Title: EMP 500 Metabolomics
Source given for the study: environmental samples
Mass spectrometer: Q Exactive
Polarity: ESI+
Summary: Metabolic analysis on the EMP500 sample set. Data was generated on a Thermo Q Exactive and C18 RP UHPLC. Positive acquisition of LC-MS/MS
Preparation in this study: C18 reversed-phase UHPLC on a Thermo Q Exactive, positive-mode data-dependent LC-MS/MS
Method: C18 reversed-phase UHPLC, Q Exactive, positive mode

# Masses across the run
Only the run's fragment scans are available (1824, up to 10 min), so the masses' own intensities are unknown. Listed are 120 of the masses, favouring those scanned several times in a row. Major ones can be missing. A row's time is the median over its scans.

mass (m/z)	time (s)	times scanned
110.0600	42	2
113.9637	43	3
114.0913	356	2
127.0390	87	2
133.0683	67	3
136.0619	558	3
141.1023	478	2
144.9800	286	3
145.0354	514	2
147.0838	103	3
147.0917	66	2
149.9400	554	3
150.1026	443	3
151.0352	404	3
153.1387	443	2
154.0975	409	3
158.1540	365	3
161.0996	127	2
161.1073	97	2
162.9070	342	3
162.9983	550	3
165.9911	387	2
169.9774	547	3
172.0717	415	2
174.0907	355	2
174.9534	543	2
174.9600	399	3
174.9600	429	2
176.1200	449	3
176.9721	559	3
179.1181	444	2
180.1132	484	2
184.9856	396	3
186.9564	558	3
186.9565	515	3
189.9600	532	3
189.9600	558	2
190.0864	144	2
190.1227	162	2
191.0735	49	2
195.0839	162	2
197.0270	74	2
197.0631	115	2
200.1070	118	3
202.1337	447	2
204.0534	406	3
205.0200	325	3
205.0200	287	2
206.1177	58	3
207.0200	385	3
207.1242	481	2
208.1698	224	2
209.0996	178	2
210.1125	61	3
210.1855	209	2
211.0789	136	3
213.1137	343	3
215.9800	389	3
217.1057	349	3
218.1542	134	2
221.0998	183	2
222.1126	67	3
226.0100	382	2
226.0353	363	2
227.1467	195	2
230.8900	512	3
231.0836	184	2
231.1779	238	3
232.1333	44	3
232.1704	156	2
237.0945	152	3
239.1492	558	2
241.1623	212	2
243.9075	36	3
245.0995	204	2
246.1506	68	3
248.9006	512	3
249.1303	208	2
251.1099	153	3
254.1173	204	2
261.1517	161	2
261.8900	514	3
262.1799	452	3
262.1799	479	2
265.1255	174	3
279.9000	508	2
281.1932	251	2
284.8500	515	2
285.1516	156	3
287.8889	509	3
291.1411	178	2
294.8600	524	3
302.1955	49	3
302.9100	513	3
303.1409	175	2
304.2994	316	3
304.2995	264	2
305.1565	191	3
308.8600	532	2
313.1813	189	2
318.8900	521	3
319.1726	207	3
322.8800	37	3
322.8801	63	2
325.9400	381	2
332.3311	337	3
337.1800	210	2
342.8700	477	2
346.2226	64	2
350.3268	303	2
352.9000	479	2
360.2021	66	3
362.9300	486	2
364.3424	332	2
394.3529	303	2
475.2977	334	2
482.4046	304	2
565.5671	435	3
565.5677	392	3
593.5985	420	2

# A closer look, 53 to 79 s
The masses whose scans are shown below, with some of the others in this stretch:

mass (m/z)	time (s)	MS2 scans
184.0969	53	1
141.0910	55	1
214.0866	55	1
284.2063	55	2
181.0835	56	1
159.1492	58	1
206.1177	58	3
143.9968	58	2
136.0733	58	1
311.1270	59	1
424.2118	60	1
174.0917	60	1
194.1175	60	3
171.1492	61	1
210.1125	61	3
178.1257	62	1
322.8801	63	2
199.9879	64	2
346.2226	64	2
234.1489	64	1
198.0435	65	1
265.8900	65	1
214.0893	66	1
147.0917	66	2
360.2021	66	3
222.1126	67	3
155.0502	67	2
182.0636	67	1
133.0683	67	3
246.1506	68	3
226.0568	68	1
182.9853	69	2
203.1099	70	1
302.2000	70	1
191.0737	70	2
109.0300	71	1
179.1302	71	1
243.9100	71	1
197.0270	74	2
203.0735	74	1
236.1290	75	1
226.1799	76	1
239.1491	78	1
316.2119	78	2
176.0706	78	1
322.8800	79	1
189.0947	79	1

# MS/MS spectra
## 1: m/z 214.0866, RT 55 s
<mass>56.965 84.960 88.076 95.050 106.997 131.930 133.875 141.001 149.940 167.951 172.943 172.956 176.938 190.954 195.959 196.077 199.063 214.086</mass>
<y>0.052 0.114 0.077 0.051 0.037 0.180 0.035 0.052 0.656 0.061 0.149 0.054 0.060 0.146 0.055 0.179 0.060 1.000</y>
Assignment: Tentative composition C13H12NO2+.

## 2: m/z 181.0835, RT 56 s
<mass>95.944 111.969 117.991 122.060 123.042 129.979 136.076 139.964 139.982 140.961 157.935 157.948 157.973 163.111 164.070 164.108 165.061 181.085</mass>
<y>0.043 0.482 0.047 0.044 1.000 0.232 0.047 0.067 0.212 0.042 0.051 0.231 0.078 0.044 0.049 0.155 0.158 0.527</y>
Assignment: Tentative composition C8H14NaO3+.

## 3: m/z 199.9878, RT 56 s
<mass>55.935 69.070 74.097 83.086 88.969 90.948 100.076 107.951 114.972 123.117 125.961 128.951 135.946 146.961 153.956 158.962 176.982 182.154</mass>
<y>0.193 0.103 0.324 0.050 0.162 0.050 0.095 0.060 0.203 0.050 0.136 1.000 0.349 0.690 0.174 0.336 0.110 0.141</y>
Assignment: Reads as inorganic or metal-containing ion.

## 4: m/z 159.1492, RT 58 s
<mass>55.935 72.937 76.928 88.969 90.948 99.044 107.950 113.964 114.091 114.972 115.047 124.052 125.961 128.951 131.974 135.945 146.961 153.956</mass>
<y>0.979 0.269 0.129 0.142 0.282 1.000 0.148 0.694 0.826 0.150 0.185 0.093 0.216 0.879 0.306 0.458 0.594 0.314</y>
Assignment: Reads as inorganic or metal-containing ion.

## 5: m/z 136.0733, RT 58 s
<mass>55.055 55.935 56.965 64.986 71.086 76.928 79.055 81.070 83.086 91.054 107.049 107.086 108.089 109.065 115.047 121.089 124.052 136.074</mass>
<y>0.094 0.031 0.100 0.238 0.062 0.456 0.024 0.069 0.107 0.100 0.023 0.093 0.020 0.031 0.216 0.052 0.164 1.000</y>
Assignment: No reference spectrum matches. No confident formula. Low-mass fragments fit 83.086 C6H11+, 81.070 C6H9+, 71.086 C5H11+, 55.055 C4H7+.

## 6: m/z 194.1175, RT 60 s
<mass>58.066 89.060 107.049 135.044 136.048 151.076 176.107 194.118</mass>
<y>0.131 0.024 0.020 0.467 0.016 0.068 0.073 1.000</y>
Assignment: Ion C11H16NO2+, likely [M]+ of C11H16NO2; structure open.
Peaks:
  58.066: C3H8N+ loss of C8H8O2
  107.049: C7H7O+ loss of C4H9NO
  135.044: C8H7O2+ loss of C3H9N
  151.076: C9H11O2+ loss of C2H5N
  176.107: C11H14NO+ loss of H2O
  194.118: C11H16NO2+ precursor
Chance of each structure for C11H16NO2 [M]+:
  (4-carboxyphenyl)methyl-trimethylazanium, C[N+](C)(C)Cc1ccc(C(=O)O)cc1, p=57%
  (3-carboxyphenyl)methyl-trimethylazanium, C[N+](C)(C)Cc1cccc(C(=O)O)c1, p=6%
  not listed, p=37%

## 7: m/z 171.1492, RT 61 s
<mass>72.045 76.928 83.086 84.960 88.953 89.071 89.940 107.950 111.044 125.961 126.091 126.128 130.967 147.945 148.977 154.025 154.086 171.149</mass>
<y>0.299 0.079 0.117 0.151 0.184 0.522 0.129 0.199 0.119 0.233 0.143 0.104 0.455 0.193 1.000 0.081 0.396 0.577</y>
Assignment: Composition C9H19N2O+; not identified further. A better scan would help confirm this. Much of the strong signal is not assigned to this ion.

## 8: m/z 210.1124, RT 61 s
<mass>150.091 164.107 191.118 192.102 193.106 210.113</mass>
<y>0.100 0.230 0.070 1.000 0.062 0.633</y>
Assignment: Ion C11H16NO3+, likely [M+H]+ of C11H15NO3; structure open.
Peaks:
  150.091: C9H12NO+ loss of C2H4O2
  164.107: C10H14NO+ loss of CH2O2
  192.102: C11H14NO2+ loss of H2O
  210.113: C11H16NO3+ precursor
Chance of each structure for C11H15NO3 [M+H]+:
  C=CC1C(O)OC=C2C(=O)N(C)CCC21, p=12%
  1-methyl-2-oxo-1-azaspiro[4.5]dec-6-ene-9-carboxylic acid, CN1C(=O)CCC12C=CCC(C(=O)O)C2, p=5%
  not listed, p=83%

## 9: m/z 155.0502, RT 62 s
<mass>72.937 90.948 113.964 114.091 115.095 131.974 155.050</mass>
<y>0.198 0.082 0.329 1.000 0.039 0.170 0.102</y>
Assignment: Composition C6H12NaOS+; not identified further. This ion alone may not settle the call. Much of the strong signal is not assigned to this ion.

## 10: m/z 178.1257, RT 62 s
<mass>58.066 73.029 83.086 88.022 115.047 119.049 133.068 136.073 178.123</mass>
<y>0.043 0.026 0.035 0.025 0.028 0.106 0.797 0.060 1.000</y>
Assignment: Tentative composition C11H16NO+.

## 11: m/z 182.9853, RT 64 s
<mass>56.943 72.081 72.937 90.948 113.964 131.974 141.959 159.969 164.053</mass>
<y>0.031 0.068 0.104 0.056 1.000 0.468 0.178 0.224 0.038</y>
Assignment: Reads as inorganic or metal-containing ion.

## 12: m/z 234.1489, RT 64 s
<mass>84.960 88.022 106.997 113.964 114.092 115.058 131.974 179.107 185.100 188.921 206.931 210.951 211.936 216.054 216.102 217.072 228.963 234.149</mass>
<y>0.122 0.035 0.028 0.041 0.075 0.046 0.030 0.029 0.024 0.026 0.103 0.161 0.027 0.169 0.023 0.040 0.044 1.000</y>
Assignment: Tentative composition C14H20NO2+.

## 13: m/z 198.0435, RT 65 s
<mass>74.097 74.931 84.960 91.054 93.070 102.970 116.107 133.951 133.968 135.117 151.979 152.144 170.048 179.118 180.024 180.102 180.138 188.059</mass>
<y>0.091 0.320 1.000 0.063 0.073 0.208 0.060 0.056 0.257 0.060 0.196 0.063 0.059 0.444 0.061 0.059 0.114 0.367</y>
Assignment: Reads as calcium adduct ion (CaC7H12NO3+).

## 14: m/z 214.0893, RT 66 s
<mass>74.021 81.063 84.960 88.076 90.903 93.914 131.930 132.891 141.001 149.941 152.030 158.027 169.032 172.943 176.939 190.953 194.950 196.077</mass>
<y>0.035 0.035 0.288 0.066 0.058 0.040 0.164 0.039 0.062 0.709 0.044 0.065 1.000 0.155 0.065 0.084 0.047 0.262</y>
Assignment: Tentative composition C10H16NO2S+.

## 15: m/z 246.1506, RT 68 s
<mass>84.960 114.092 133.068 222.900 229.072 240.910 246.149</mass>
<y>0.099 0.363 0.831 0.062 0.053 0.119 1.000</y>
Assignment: Tentative composition C15H20NO2+.

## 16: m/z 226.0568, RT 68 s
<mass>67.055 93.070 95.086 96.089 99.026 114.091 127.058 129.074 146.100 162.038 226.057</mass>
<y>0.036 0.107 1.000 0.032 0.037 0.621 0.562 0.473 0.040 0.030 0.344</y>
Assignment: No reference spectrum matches. Tentative formulas, best first: C7H16NO3S2+ 0.69. If right, neutral C7H15NO3S2, [M+H]+. If C7H16NO3S2+: assigned ions: 129.074 C7H13S+, 127.058 C7H11S+, 114.091 C6H12NO+, 95.086 C7H11+, 93.070 C7H9+.

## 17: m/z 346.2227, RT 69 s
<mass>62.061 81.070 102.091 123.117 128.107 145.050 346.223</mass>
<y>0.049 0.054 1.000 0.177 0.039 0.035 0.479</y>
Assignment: Ion C17H32NO6+, likely [M+H]+ of C17H31NO6; structure open.
Peaks:
  62.061: C2H8NO+
  81.070: C6H9+
  102.091: C5H12NO+
  123.117: C9H15+
  346.223: C17H32NO6+ precursor
Chance of each structure for C17H31NO6 [M+H]+:
  CC1(C)CC(OC(=O)CCC(=O)OCCO)CC(C)(C)N1CCO (in silico), p=16%
  CC1(C)CC(OCCOC(=O)CCC(=O)O)CC(C)(C)N1CCO (in silico), p=5%
  not listed, p=79%

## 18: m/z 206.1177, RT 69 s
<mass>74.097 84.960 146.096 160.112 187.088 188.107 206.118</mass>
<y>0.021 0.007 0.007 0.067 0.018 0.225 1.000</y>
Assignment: Ion C12H16NO2+, likely [M+H]+ of C12H15NO2; structure open.
Peaks:
  74.097: C4H12N+ loss of C8H4O2
  160.112: C11H14N+ loss of CH2O2
  188.107: C12H14NO+ loss of H2O
  206.118: C12H16NO2+ precursor

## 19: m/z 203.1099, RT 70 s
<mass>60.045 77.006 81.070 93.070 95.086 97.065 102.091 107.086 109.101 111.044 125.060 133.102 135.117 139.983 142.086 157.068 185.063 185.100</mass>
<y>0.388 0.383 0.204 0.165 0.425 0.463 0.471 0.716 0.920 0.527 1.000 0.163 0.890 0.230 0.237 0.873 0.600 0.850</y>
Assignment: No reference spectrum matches. No confident formula. Losses from the precursor: H2O to 185.100, C2H6O to 157.068. Low-mass fragments fit 109.101 C8H13+, 95.086 C7H11+, 81.070 C6H9+.

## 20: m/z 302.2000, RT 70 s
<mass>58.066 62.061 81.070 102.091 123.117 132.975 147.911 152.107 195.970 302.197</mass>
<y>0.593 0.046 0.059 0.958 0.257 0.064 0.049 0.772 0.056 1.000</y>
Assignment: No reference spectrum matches. No confident formula. Low-mass fragments fit 152.107 C9H14NO+, 123.117 C9H15+, 81.070 C6H9+, 58.066 C3H8N+.

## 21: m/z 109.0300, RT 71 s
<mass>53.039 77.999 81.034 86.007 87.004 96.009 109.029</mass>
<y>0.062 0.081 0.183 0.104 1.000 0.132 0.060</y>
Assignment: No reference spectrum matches. No confident formula. Low-mass fragments fit 81.034 C5H5O+, 53.039 C4H5+.

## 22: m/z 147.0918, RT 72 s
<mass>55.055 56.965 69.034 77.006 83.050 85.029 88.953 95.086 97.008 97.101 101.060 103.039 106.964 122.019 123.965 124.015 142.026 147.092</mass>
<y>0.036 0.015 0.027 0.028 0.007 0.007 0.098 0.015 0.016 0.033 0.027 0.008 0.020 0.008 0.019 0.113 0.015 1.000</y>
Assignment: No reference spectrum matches. No confident formula. Low-mass fragments fit 97.101 C7H13+, 55.055 C4H7+.

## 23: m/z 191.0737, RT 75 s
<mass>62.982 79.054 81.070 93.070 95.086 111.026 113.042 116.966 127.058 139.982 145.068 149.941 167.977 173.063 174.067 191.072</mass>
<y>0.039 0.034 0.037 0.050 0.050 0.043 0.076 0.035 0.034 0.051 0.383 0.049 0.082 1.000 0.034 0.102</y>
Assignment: Tentative composition C8H15O3S+.
Peaks:
  93.070: C7H9+
  95.086: C7H11+ loss of CH4O3S
  111.026: C6H7S+
  113.042: C6H9S+ loss of C2H6O3
  145.068: C7H13OS+ loss of CH2O2
  173.063: C8H13O2S+ loss of H2O
  191.072: C8H15O3S+ precursor

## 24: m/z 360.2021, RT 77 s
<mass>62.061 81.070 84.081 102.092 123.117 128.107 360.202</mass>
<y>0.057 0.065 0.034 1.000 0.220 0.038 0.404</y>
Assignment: Ion C17H30NO7+, likely [M+H]+ of C17H29NO7; structure open.
Peaks:
  62.061: C2H8NO+
  81.070: C6H9+
  102.092: C5H12NO+
  123.117: C9H15+
  360.202: C17H30NO7+ precursor
Chance of each structure for C17H29NO7 [M+H]+:
  CC1(C)CC(OC(=O)CC(CC(=O)O)C(=O)O)CC(C)(C)N1CCO (in silico), p=13%
  not listed, p=87%

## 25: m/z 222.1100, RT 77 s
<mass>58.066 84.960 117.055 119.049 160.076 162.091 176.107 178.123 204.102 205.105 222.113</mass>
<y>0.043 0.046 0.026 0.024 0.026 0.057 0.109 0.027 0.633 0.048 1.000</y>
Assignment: Ion C12H16NO3+, likely [M+H]+ of C12H15NO3; structure open.
Peaks:
  58.066: C3H8N+ loss of C9H8O3
  117.055: C5H9O3+ loss of C7H7N
  160.076: C10H10NO+ loss of C2H6O2
  162.091: C10H12NO+ loss of C2H4O2
  176.107: C11H14NO+ loss of CH2O2
  178.123: C11H16NO+ loss of CO2
  204.102: C12H14NO2+ loss of H2O
  222.113: C12H16NO3+ precursor

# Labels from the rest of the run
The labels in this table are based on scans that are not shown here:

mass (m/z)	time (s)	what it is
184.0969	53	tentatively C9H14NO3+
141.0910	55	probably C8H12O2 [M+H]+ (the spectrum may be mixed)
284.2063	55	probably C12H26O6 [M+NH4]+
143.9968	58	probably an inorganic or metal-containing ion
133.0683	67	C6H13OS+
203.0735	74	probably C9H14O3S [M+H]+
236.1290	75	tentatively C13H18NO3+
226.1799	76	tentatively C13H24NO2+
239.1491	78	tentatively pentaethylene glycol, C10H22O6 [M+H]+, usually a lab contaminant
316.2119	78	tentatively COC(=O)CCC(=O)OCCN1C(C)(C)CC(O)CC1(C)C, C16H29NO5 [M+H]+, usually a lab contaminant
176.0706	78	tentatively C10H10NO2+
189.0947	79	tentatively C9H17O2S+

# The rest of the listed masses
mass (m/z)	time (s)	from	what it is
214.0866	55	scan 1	tentatively C13H12NO2+
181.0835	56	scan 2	tentatively C8H14NaO3+
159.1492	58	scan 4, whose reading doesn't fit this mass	no label
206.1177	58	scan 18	probably C12H15NO2 [M+H]+
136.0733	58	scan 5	no label
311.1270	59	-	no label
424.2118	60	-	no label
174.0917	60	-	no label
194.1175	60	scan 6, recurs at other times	probably C11H16NO2 [M]+ (perhaps background, or a peak's tail)
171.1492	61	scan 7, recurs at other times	probably C9H19N2O+ (the spectrum may be mixed) (perhaps background, or a peak's tail)
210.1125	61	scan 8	probably C11H15NO3 [M+H]+
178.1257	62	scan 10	tentatively C11H16NO+
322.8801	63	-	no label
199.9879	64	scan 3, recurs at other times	probably an inorganic or metal-containing ion (perhaps background, or a peak's tail)
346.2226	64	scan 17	probably C17H31NO6 [M+H]+
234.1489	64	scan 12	tentatively C14H20NO2+
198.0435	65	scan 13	probably a calcium adduct ion
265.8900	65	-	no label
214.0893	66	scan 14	tentatively C10H16NO2S+
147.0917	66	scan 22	no label
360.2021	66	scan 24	probably C17H29NO7 [M+H]+
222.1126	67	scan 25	probably C12H15NO3 [M+H]+
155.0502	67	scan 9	probably C6H12NaOS+ (the spectrum may be mixed)
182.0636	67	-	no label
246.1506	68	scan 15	tentatively C15H20NO2+
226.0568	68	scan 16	no label
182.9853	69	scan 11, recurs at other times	probably an inorganic or metal-containing ion (perhaps background, or a peak's tail)
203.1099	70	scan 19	no label
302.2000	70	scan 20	no label
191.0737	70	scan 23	tentatively C8H15O3S+
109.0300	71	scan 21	no label
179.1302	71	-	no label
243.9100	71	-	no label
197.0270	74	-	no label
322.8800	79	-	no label